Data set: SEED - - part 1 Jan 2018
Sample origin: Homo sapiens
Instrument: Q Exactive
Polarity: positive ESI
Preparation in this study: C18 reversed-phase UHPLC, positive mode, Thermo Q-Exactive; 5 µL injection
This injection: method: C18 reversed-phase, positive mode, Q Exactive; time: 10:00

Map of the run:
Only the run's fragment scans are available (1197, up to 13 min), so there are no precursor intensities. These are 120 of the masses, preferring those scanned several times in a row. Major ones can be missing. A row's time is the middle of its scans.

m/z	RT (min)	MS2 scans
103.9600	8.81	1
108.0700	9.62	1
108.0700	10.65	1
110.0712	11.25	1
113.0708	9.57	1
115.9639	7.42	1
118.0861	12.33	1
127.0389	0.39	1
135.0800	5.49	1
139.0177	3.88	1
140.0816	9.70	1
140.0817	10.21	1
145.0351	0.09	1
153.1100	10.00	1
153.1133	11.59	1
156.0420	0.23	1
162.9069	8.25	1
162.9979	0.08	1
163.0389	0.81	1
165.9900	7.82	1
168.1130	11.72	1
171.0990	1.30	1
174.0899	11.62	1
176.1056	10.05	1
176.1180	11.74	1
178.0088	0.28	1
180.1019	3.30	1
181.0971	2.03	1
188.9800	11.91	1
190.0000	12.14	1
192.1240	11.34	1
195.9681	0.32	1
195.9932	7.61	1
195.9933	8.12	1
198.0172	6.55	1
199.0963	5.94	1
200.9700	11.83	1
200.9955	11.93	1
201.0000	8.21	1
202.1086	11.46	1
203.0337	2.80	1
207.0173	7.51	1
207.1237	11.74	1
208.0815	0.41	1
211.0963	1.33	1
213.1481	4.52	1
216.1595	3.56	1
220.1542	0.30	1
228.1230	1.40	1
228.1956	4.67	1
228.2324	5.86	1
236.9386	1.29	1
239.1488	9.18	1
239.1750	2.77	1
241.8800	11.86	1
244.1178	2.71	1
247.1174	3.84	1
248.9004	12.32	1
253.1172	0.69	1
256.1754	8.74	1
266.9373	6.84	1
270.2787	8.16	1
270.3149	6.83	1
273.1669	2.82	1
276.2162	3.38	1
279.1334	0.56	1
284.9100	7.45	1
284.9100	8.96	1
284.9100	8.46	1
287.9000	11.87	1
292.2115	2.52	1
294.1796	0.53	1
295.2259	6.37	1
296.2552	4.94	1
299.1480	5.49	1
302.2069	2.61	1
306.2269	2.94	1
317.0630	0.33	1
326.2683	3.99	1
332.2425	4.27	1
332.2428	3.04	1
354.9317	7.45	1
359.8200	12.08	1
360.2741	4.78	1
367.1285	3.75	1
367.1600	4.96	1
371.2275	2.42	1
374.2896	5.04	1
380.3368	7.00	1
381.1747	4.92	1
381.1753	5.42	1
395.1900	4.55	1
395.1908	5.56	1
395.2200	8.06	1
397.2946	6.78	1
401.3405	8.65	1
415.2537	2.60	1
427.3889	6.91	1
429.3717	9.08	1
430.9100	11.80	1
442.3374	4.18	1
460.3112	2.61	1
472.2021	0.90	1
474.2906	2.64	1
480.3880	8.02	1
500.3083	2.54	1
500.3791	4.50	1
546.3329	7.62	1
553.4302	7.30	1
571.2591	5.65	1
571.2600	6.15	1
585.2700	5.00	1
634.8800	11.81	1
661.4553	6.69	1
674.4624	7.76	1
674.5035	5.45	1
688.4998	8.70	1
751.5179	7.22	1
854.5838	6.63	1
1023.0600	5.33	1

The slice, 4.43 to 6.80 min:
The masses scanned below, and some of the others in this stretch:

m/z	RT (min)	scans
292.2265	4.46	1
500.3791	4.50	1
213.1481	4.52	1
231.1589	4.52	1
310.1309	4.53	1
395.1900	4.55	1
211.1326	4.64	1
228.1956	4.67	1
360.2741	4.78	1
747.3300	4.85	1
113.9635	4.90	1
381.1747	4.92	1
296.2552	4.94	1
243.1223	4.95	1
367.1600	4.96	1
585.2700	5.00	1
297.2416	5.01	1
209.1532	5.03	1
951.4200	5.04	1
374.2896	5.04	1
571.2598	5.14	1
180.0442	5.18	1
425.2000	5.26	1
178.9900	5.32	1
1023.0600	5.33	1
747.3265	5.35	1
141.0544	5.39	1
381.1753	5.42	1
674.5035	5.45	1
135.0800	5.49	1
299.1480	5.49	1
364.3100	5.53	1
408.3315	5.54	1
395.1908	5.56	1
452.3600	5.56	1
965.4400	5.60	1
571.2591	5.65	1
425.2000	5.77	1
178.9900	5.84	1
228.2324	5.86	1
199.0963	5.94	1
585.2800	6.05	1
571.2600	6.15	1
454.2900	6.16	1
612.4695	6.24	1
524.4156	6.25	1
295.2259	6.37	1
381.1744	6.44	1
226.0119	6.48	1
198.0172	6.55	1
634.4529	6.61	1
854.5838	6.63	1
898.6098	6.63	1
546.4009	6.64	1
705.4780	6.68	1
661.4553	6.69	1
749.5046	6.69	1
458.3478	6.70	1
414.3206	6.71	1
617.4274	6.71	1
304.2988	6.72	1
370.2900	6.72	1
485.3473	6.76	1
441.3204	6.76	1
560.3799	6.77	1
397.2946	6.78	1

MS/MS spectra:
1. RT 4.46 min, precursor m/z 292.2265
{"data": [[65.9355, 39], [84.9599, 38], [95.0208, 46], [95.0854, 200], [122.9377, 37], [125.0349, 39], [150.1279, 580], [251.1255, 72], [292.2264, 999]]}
The ion is C18H30NO2+. A better scan would help confirm this.
Assigned peaks: m/z 292.2264 C18H30NO2+ precursor; m/z 150.1279 C10H16N+; m/z 95.0854 C7H11+

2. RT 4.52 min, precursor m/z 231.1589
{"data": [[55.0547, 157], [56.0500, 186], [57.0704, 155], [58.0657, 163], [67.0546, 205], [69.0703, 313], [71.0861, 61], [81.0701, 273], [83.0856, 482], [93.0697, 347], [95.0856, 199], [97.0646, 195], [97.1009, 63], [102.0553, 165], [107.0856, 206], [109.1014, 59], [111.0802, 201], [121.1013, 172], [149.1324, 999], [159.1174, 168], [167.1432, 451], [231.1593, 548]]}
[M+H]+ of C12H22O4; probably Dodecanedioic acid, O=C(O)CCCCCCCCCCC(=O)O or a near isomer. Class: Fatty Acyls.
Assigned peaks: m/z 231.1593 C12H23O4+ precursor; m/z 167.1432 C11H19O+; m/z 159.1174 C12H15+; m/z 149.1324 C11H17+; m/z 121.1013 C9H13+; m/z 111.0802 C7H11O+; m/z 109.1014 C8H13+; m/z 107.0856 C8H11+; m/z 97.1009 C7H13+; m/z 97.0646 C6H9O+; m/z 95.0856 C7H11+; m/z 93.0697 C7H9+; m/z 83.0856 C6H11+; m/z 81.0701 C6H9+; m/z 71.0861 C5H11+; m/z 69.0703 C5H9+; m/z 67.0546 C5H7+; m/z 57.0704 C4H9+; m/z 55.0547 C4H7+

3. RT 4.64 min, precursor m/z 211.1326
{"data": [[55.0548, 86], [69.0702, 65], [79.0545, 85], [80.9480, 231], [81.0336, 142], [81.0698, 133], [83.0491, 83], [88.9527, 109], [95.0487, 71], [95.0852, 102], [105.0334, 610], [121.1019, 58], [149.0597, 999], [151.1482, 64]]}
C12H19O3+; most likely C12H18O3 as [M+H]+. No structure assigned.
Assigned peaks: m/z 149.0597 C9H9O2+; m/z 121.1019 C9H13+; m/z 105.0334 C7H5O+; m/z 95.0852 C7H11+; m/z 95.0487 C6H7O+; m/z 83.0491 C5H7O+; m/z 81.0698 C6H9+; m/z 81.0336 C5H5O+; m/z 79.0545 C6H7+; m/z 69.0702 C5H9+; m/z 55.0548 C4H7+

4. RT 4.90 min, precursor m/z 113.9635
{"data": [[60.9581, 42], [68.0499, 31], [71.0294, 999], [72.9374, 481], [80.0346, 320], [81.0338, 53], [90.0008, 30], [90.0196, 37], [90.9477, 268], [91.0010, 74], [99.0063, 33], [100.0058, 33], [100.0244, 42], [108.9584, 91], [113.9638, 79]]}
Reads as iron adduct ion (FeC2H4NO+). A better scan would help confirm this.

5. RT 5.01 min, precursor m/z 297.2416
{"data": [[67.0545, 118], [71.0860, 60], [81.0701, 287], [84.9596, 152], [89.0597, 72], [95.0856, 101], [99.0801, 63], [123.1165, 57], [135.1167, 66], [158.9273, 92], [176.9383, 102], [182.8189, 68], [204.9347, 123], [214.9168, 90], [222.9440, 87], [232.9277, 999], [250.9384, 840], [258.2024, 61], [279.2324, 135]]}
The ion is C18H33O3+. Some main peaks are unassigned, so the spectrum may be mixed.

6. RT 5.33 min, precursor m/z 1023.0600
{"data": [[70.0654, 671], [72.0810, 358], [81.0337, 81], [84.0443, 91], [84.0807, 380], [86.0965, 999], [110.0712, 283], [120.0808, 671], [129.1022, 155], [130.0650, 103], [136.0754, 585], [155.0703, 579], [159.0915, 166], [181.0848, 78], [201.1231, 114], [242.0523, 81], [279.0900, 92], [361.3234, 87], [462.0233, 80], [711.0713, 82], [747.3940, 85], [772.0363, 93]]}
By mass alone: 159.0915 C10H11N2+, 155.0703 C8H11O3+, 136.0754 C8H10NO+, 130.0650 C9H8N+, 129.1022 C6H13N2O+, 120.0808 C8H10N+, 110.0712 C5H8N3+, 86.0965 C5H12N+, 84.0807 C5H10N+, 84.0443 C4H6NO+, 81.0337 C5H5O+, 72.0810 C4H10N+, 70.0654 C4H8N+. Commonly read as 159.0915 (tryptophan immonium), 136.0754 (tyrosine immonium), 120.0808 (phenylalanine immonium), though other structures fit.

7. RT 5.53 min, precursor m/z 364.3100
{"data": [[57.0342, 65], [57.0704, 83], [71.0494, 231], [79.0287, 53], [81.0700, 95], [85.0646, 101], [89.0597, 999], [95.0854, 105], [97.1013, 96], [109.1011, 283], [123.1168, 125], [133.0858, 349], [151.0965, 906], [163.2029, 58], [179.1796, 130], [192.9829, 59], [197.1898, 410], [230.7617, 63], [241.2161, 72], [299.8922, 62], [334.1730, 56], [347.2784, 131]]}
By mass alone: 151.0965 C6H15O4+, 133.0858 C6H13O3+, 123.1168 C9H15+, 109.1011 C8H13+, 97.1013 C7H13+, 95.0854 C7H11+, 89.0597 C4H9O2+, 85.0646 C5H9O+, 81.0700 C6H9+, 79.0287 C4H3N2+, 71.0494 C4H7O+, 57.0704 C4H9+. Commonly read as 133.0858 (polyethylene glycol unit), 89.0597 (polyethylene glycol unit), though other structures fit.

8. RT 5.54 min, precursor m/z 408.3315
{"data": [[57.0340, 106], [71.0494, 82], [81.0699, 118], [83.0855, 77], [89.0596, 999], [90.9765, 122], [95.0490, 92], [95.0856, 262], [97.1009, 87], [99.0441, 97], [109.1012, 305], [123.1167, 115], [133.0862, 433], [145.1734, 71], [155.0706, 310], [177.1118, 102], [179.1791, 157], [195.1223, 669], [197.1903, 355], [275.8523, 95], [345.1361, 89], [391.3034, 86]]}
Candidate ion formulas, none certain: C21H46NO6+ 0.88. Top candidate: [M+NH4]+ of C21H42O6. Under C21H46NO6+: assigned product ions: 197.1903 C13H25O+, 195.1223 C8H19O5+, 179.1791 C13H23+, 155.0706 C8H11O3+, 123.1167 C9H15+, 109.1012 C8H13+, 99.0441 C5H7O2+, 97.1009 C7H13+, 95.0856 C7H11+, 95.0490 C6H7O+, 83.0855 C6H11+, 81.0699 C6H9+, 71.0494 C4H7O+, 57.0340 C3H5O+.

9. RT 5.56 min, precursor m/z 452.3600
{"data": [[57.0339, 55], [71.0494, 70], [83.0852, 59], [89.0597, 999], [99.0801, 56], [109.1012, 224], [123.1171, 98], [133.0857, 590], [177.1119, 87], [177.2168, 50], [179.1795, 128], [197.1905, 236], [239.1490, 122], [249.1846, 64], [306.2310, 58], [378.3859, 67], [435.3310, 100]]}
C23H50NO7+; most likely C23H46O7 as [M+NH4]+. No structure assigned.
Assigned peaks: m/z 435.3310 C23H47O7+; m/z 239.1490 C10H23O6+; m/z 197.1905 C13H25O+; m/z 179.1795 C13H23+; m/z 177.1119 C8H17O4+; m/z 133.0857 C6H13O3+; m/z 123.1171 C9H15+; m/z 109.1012 C8H13+; m/z 99.0801 C6H11O+; m/z 89.0597 C4H9O2+; m/z 83.0852 C6H11+; m/z 71.0494 C4H7O+; m/z 57.0339 C3H5O+

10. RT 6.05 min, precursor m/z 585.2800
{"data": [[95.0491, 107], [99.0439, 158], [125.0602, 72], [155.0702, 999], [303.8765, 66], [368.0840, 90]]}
Candidate ion formulas, none certain: C31H41N2O9+ 0.41. By mass alone: 155.0702 C8H11O3+, 125.0602 C7H9O2+, 99.0439 C5H7O2+, 95.0491 C6H7O+.

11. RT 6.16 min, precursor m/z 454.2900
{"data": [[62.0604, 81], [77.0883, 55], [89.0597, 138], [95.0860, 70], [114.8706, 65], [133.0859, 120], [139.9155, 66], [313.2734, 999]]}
Candidate ion formulas, none certain: C23H40N3O6+ 0.16. By mass alone: 133.0859 C6H13O3+, 95.0860 C7H11+, 89.0597 C4H9O2+, 62.0604 C2H8NO+.

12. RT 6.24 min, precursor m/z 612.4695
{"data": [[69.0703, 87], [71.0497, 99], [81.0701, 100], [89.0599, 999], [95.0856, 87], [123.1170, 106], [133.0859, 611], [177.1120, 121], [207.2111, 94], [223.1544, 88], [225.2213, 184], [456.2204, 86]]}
C31H66NO10+; most likely C31H62O10 as [M+NH4]+. No structure assigned.
Assigned peaks: m/z 225.2213 C15H29O+; m/z 223.1544 C10H23O5+; m/z 207.2111 C15H27+; m/z 177.1120 C8H17O4+; m/z 133.0859 C6H13O3+; m/z 123.1170 C9H15+; m/z 95.0856 C7H11+; m/z 89.0599 C4H9O2+; m/z 81.0701 C6H9+; m/z 71.0497 C4H7O+; m/z 69.0703 C5H9+

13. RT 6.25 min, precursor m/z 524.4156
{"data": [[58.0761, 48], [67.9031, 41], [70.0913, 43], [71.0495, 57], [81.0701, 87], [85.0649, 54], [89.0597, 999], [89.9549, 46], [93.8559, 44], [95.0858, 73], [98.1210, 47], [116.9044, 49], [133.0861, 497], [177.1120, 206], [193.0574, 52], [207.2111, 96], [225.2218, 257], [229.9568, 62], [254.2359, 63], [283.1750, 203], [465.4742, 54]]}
Best ion formula, uncertain: C27H58NO8+.
Assigned peaks: m/z 283.1750 C12H27O7+; m/z 225.2218 C15H29O+; m/z 207.2111 C15H27+; m/z 95.0858 C7H11+; m/z 85.0649 C5H9O+; m/z 81.0701 C6H9+; m/z 71.0495 C4H7O+

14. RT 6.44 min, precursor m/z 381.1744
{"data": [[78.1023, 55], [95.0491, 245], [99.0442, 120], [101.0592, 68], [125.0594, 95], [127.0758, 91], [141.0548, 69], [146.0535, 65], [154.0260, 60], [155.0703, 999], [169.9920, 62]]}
C16H29O10+; most likely C16H28O10 as [M+H]+. No structure assigned.
Assigned peaks: m/z 155.0703 C8H11O3+; m/z 141.0548 C7H9O3+; m/z 127.0758 C7H11O2+; m/z 125.0594 C7H9O2+; m/z 101.0592 C5H9O2+; m/z 99.0442 C5H7O2+; m/z 95.0491 C6H7O+

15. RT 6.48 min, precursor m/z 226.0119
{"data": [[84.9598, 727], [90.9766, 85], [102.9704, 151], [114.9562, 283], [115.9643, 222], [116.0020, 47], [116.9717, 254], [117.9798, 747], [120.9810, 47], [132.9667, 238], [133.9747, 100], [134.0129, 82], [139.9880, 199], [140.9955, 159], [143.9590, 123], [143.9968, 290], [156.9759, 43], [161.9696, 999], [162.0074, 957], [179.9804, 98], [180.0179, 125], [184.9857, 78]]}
Reads as inorganic or metal-containing ion.

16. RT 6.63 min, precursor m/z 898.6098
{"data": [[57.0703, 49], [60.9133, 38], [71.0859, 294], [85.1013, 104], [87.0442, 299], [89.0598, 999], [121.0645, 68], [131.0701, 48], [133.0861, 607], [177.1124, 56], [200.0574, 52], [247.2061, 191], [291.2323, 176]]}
[M+NH4]+ of C45H84O16; a weak lead is CCCCCCCCCc1ccc(OCCOCCOCCOCCOCCOCCOCCOCCOCCOCCOCCOCCOCCOCCOCCO)cc1 or something close to it. Class: Phenol ethers.
Possible structures for C45H84O16 [M+NH4]+ (probability): CCCCCCCCCc1ccc(OCCOCCOCCOCCOCCOCCOCCOCCOCCOCCOCCOCCOCCOCCOCCO)cc1, p=38%; CCCCCCCCCc1ccccc1OCCOCCOCCOCCOCCOCCOCCOCCOCCOCCOCCOCCOCCOCCOCCO, p=6%; CCC(C)CCC(CC)c1ccc(OCCOCCOCCOCCOCCOCCOCCOCCOCCOCCOCCOCCOCCOCCOCCO)cc1, p=4%; CCCCCCC(C)(C)c1ccc(OCCOCCOCCOCCOCCOCCOCCOCCOCCOCCOCCOCCOCCOCCOCCO)cc1, p=4%; CCCCCC(C)(CC)c1ccc(OCCOCCOCCOCCOCCOCCOCCOCCOCCOCCOCCOCCOCCOCCOCCO)cc1, p=3%; other, p=45%
Assigned peaks: m/z 291.2323 C19H31O2+; m/z 247.2061 C17H27O+; m/z 177.1124 C8H17O4+; m/z 133.0861 C6H13O3+; m/z 131.0701 C6H11O3+; m/z 121.0645 C8H9O+; m/z 89.0598 C4H9O2+; m/z 87.0442 C4H7O2+; m/z 85.1013 C6H13+; m/z 71.0859 C5H11+; m/z 57.0703 C4H9+

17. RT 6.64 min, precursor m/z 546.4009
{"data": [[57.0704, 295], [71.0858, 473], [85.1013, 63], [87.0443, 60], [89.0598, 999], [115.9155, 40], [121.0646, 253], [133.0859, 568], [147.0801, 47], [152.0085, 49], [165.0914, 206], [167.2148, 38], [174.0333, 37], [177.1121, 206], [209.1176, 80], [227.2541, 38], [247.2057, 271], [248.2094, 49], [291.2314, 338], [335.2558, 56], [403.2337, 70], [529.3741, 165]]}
Tentatively CCCCCCCCCc1ccc(OCCOCCOCCOCCOCCOCCOCCO)cc1 (C29H52O8, [M+NH4]+). Class: Phenol ethers.
Possible structures for C29H52O8 [M+NH4]+ (probability): CCCCCCCCCc1ccc(OCCOCCOCCOCCOCCOCCOCCO)cc1, p=55%; CCCCCCC(C)(C)c1ccc(OCCOCCOCCOCCOCCOCCOCCO)cc1, p=9%; CCC(C)CCC(CC)c1ccc(OCCOCCOCCOCCOCCOCCOCCO)cc1, p=4%; other, p=32%
Assigned peaks: m/z 529.3741 C29H53O8+; m/z 403.2337 C20H35O8+; m/z 291.2314 C19H31O2+; m/z 247.2057 C17H27O+; m/z 209.1176 C12H17O3+; m/z 165.0914 C10H13O2+; m/z 147.0801 C10H11O+; m/z 121.0646 C8H9O+; m/z 87.0443 C4H7O2+; m/z 85.1013 C6H13+; m/z 71.0858 C5H11+; m/z 57.0704 C4H9+

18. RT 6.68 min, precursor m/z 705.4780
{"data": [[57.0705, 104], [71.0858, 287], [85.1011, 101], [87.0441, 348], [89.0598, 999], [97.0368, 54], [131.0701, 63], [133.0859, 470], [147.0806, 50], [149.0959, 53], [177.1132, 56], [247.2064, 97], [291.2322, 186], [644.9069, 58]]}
[M+H]+ of C37H68O12; a weak lead is CCCCCCCCCc1ccc(OCCOCCOCCOCCOCCOCCOCCOCCOCCOCCOCCO)cc1 or something close to it. Class: Phenol ethers.
Possible structures for C37H68O12 [M+H]+ (probability): CCCCCCCCCc1ccc(OCCOCCOCCOCCOCCOCCOCCOCCOCCOCCOCCO)cc1, p=30%; other, p=70%
Assigned peaks: m/z 291.2322 C19H31O2+; m/z 247.2064 C17H27O+; m/z 149.0959 C10H13O+; m/z 147.0806 C10H11O+; m/z 133.0859 C6H13O3+; m/z 131.0701 C6H11O3+; m/z 89.0598 C4H9O2+; m/z 87.0441 C4H7O2+; m/z 85.1011 C6H13+; m/z 71.0858 C5H11+; m/z 57.0705 C4H9+

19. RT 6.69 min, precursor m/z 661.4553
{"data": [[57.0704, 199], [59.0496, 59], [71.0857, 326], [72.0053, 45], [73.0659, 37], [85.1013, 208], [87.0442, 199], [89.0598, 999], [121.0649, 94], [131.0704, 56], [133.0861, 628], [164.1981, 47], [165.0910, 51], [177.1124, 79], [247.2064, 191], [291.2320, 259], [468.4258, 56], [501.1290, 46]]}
[M+H]+ of C35H64O11; a weak lead is CCCCCCCCCc1ccc(OCCOCCOCCOCCOCCOCCOCCOCCOCCOCCO)cc1 or something close to it. Class: Phenol ethers.
Possible structures for C35H64O11 [M+H]+ (probability): CCCCCCCCCc1ccc(OCCOCCOCCOCCOCCOCCOCCOCCOCCOCCO)cc1, p=33%; CC(C)CC(C)CC(C)c1ccc(OCCOCCOCCOCCOCCOCCOCCOCCOCCOCCO)cc1, p=8%; CC(C)C(C)CC(C)(C)c1ccc(OCCOCCOCCOCCOCCOCCOCCOCCOCCOCCO)cc1, p=6%; CCCCCCC(C)(C)c1ccc(OCCOCCOCCOCCOCCOCCOCCOCCOCCOCCO)cc1, p=4%; CCCCCCCCCc1ccccc1OCCOCCOCCOCCOCCOCCOCCOCCOCCOCCO, p=3%; other, p=46%
Assigned peaks: m/z 291.2320 C19H31O2+; m/z 247.2064 C17H27O+; m/z 177.1124 C8H17O4+; m/z 165.0910 C10H13O2+; m/z 133.0861 C6H13O3+; m/z 131.0704 C6H11O3+; m/z 121.0649 C8H9O+; m/z 89.0598 C4H9O2+; m/z 87.0442 C4H7O2+; m/z 85.1013 C6H13+; m/z 71.0857 C5H11+; m/z 59.0496 C3H7O+; m/z 57.0704 C4H9+

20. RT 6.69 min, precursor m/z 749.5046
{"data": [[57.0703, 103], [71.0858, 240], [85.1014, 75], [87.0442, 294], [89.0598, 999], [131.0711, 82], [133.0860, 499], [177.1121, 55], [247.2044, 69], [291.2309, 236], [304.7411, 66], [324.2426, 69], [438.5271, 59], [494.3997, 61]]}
Tentatively CCCCCCCCCc1ccc(OCCOCCOCCOCCOCCOCCOCCOCCOCCOCCOCCOCCO)cc1 (C39H72O13, [M+H]+).
Possible structures for C39H72O13 [M+H]+ (probability): CCCCCCCCCc1ccc(OCCOCCOCCOCCOCCOCCOCCOCCOCCOCCOCCOCCO)cc1, p=64%; other, p=36%
Assigned peaks: m/z 291.2309 C19H31O2+; m/z 177.1121 C8H17O4+; m/z 133.0860 C6H13O3+; m/z 131.0711 C6H11O3+; m/z 89.0598 C4H9O2+; m/z 87.0442 C4H7O2+; m/z 85.1014 C6H13+; m/z 71.0858 C5H11+; m/z 57.0703 C4H9+

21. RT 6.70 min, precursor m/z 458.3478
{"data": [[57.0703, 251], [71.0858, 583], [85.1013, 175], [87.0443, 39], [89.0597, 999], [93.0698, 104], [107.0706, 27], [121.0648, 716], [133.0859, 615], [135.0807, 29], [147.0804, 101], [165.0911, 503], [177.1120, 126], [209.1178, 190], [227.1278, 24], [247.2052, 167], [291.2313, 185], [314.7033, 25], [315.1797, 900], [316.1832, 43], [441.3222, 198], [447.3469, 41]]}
C25H48NO6+; most likely C25H44O6 as [M+NH4]+. No structure assigned. Class: Benzene and substituted derivatives.
Possible structures for C25H44O6 [M+NH4]+ (probability): CCCCCCC(C)(C)c1ccc(OCCOCCOCCOCCOCCO)cc1, p=28%; CCCCCCCCCc1ccc(OCCOCCOCCOCCOCCO)cc1, p=14%; other, p=58%
Assigned peaks: m/z 441.3222 C25H45O6+; m/z 315.1797 C16H27O6+; m/z 247.2052 C17H27O+; m/z 209.1178 C12H17O3+; m/z 165.0911 C10H13O2+; m/z 147.0804 C10H11O+; m/z 121.0648 C8H9O+; m/z 93.0698 C7H9+; m/z 85.1013 C6H13+; m/z 71.0858 C5H11+; m/z 57.0703 C4H9+

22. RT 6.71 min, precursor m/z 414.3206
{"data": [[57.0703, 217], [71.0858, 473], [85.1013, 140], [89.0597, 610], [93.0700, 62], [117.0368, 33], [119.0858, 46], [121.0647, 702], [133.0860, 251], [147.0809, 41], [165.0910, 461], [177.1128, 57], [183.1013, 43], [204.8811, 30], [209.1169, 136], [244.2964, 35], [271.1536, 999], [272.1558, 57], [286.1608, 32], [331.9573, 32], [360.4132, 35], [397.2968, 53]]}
[M+NH4]+ of C23H40O5; a weak lead is nonoxynol 4, CCCCCCCCCc1ccc(OCCOCCOCCOCCO)cc1 or something close to it.
Assigned peaks: m/z 271.1536 C14H23O5+; m/z 209.1169 C12H17O3+; m/z 183.1013 C10H15O3+; m/z 165.0910 C10H13O2+; m/z 147.0809 C10H11O+; m/z 121.0647 C8H9O+; m/z 119.0858 C9H11+; m/z 93.0700 C7H9+; m/z 85.1013 C6H13+; m/z 71.0858 C5H11+; m/z 57.0703 C4H9+

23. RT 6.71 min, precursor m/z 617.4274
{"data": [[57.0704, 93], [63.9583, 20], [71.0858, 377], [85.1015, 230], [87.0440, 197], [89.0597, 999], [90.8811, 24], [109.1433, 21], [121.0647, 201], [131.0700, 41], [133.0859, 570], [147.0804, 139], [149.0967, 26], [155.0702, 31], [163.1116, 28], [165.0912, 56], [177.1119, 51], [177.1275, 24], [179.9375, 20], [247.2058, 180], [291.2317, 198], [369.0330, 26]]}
Likely Nonoxynol-9, CCCCCCCCCc1ccc(OCCOCCOCCOCCOCCOCCOCCOCCOCCO)cc1 (C33H60O10, [M+H]+). Class: Phenol ethers.
Possible structures for C33H60O10 [M+H]+ (probability): Nonoxynol-9, CCCCCCCCCc1ccc(OCCOCCOCCOCCOCCOCCOCCOCCOCCO)cc1, p=75%; CCC(C)CC(C)(CC)c1ccc(OCCOCCOCCOCCOCCOCCOCCOCCOCCO)cc1, p=4%; other, p=21%
Assigned peaks: m/z 291.2317 C19H31O2+ (*CCOCCOc1ccc(CCCCCCCCC)cc1); m/z 247.2058 C17H27O+ (*CCOc1ccc(CCCCCCCCC)cc1); m/z 177.1119 C8H17O4+ (*CCOCCOCCOCCO); m/z 165.0912 C10H13O2+; m/z 147.0804 C10H11O+; m/z 133.0859 C6H13O3+ (*CCOCCOCCO); m/z 131.0700 C6H11O3+; m/z 121.0647 C8H9O+; m/z 89.0597 C4H9O2+ (*CCOCCO); m/z 87.0440 C4H7O2+; m/z 85.1015 C6H13+ (*CCCCCC); m/z 71.0858 C5H11+ (*CCCCC); m/z 57.0704 C4H9+ (*CCCC)

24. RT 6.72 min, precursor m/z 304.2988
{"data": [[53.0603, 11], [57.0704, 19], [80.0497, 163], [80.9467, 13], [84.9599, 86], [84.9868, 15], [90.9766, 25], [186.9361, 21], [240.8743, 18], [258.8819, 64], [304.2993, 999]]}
By mass alone: 80.0497 C5H6N+, 57.0704 C4H9+.

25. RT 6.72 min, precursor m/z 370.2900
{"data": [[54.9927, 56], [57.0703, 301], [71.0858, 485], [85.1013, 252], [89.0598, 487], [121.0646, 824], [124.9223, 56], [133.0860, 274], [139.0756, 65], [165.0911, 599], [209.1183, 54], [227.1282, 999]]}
By mass alone: 165.0911 C10H13O2+, 139.0756 C8H11O2+, 133.0860 C6H13O3+, 121.0646 C8H9O+, 89.0598 C4H9O2+, 85.1013 C6H13+, 71.0858 C5H11+, 57.0703 C4H9+. Commonly read as 133.0860 (polyethylene glycol unit), 89.0598 (polyethylene glycol unit), though other structures fit.

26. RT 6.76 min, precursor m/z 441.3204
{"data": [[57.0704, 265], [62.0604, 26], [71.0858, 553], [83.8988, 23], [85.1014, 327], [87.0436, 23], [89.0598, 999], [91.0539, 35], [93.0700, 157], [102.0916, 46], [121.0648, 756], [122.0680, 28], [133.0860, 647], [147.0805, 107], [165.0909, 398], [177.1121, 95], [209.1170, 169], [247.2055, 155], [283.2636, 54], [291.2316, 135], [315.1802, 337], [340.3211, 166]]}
Elutes with scan 21, and together they fit one molecule, C25H44O6, as [M+NH4]+ there and [M+H]+ here. [M+H]+ of C25H44O6; a weak lead is CCCCCCCCCc1ccc(OCCOCCOCCOCCOCCO)cc1 or something close to it.
Possible structures for C25H44O6 [M+H]+ (probability): CCCCCCCCCc1ccc(OCCOCCOCCOCCOCCO)cc1, p=28%; CCCCCCC(C)(C)c1ccc(OCCOCCOCCOCCOCCO)cc1, p=14%; other, p=58%
Assigned peaks: m/z 315.1802 C16H27O6+; m/z 291.2316 C19H31O2+; m/z 283.2636 C18H35O2+; m/z 247.2055 C17H27O+; m/z 209.1170 C12H17O3+; m/z 165.0909 C10H13O2+; m/z 147.0805 C10H11O+; m/z 121.0648 C8H9O+; m/z 93.0700 C7H9+; m/z 85.1014 C6H13+; m/z 71.0858 C5H11+; m/z 57.0704 C4H9+

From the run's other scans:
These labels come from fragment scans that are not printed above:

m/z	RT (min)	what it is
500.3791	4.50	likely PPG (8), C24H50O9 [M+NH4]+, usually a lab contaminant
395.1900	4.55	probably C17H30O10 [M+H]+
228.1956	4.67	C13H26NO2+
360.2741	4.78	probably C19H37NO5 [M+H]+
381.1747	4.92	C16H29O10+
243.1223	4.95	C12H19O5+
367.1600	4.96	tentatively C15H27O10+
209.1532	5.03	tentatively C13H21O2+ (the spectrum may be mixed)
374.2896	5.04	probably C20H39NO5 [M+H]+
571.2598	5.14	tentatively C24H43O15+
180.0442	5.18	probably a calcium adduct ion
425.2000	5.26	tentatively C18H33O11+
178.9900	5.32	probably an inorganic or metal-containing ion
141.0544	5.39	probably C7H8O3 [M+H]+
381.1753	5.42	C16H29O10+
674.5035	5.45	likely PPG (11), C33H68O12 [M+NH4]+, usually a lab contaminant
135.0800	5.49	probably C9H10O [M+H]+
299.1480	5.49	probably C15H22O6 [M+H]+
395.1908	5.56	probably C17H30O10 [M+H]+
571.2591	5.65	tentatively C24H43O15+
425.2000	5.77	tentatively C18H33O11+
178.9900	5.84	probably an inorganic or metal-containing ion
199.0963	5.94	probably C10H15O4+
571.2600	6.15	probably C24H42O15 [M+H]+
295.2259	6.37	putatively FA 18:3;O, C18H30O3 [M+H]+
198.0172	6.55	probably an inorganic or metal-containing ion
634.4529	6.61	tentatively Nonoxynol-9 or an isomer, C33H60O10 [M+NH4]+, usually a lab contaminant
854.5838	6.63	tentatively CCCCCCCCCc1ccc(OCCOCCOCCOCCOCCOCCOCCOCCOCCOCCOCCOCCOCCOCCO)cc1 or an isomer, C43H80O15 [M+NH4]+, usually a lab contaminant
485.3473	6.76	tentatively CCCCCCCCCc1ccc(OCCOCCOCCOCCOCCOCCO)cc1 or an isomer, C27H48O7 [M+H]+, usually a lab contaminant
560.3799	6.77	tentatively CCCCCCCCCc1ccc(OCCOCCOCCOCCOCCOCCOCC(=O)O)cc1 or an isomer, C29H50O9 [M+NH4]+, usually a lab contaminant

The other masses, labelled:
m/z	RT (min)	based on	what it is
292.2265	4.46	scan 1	probably C18H30NO2+
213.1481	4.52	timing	probably [M+H-H2O]+ of the molecule that gives 231.1589 (likely Dodecanedioic acid or an isomer)
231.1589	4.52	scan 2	likely Dodecanedioic acid or an isomer, C12H22O4 [M+H]+
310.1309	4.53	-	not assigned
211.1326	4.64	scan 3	probably C12H18O3 [M+H]+
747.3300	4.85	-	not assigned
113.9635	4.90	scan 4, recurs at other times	probably an iron adduct ion (perhaps background, or a peak's tail)
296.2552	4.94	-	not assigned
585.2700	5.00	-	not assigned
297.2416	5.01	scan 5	probably C18H33O3+ (the spectrum may be mixed)
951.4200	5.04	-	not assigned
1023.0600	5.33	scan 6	not assigned
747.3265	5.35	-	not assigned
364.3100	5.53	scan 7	not assigned
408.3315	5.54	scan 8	not assigned
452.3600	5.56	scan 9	probably C23H46O7 [M+NH4]+
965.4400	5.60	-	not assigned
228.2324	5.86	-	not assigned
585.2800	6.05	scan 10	not assigned
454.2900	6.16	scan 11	not assigned
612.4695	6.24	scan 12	probably C31H62O10 [M+NH4]+
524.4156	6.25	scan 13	tentatively C27H58NO8+
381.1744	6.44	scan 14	probably C16H28O10 [M+H]+
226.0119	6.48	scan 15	probably an inorganic or metal-containing ion
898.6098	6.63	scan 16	tentatively CCCCCCCCCc1ccc(OCCOCCOCCOCCOCCOCCOCCOCCOCCOCCOCCOCCOCCOCCOCCO)cc1 or an isomer, C45H84O16 [M+NH4]+, usually a lab contaminant
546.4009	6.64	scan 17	tentatively CCCCCCCCCc1ccc(OCCOCCOCCOCCOCCOCCOCCO)cc1, C29H52O8 [M+NH4]+, usually a lab contaminant
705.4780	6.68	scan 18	tentatively CCCCCCCCCc1ccc(OCCOCCOCCOCCOCCOCCOCCOCCOCCOCCOCCO)cc1 or an isomer, C37H68O12 [M+H]+, usually a lab contaminant
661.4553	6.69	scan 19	tentatively CCCCCCCCCc1ccc(OCCOCCOCCOCCOCCOCCOCCOCCOCCOCCO)cc1 or an isomer, C35H64O11 [M+H]+, usually a lab contaminant
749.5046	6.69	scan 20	tentatively CCCCCCCCCc1ccc(OCCOCCOCCOCCOCCOCCOCCOCCOCCOCCOCCOCCO)cc1, C39H72O13 [M+H]+, usually a lab contaminant
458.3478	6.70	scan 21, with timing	probably [M+NH4]+ of the molecule that gives 441.3204 (tentatively CCCCCCCCCc1ccc(OCCOCCOCCOCCOCCO)cc1 or an isomer), usually a lab contaminant
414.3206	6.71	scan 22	tentatively nonoxynol 4 or an isomer, C23H40O5 [M+NH4]+, usually a lab contaminant
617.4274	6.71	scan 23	likely Nonoxynol-9, C33H60O10 [M+H]+, usually a lab contaminant
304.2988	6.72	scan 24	not assigned
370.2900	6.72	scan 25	not assigned
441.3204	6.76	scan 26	tentatively CCCCCCCCCc1ccc(OCCOCCOCCOCCOCCO)cc1 or an isomer, C25H44O6 [M+H]+, usually a lab contaminant
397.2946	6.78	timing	probably [M+H]+ of the molecule that gives 414.3206 (tentatively nonoxynol 4 or an isomer), usually a lab contaminant

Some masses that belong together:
- At 4.52 min, 2 masses probably come from one molecule, likely Dodecanedioic acid or an isomer (C12H22O4): 231.1589 [M+H]+ and 213.1481 [M+H-H2O]+.
- At 6.71 min, 2 masses probably come from one molecule, tentatively nonoxynol 4 or an isomer (C23H40O5), usually a lab contaminant: 414.3206 [M+NH4]+ and 397.2946 [M+H]+.
- At 6.76 min, 2 masses probably come from one molecule, tentatively CCCCCCCCCc1ccc(OCCOCCOCCOCCOCCO)cc1 or an isomer (C25H44O6), usually a lab contaminant: 441.3204 [M+H]+ and 458.3478 [M+NH4]+.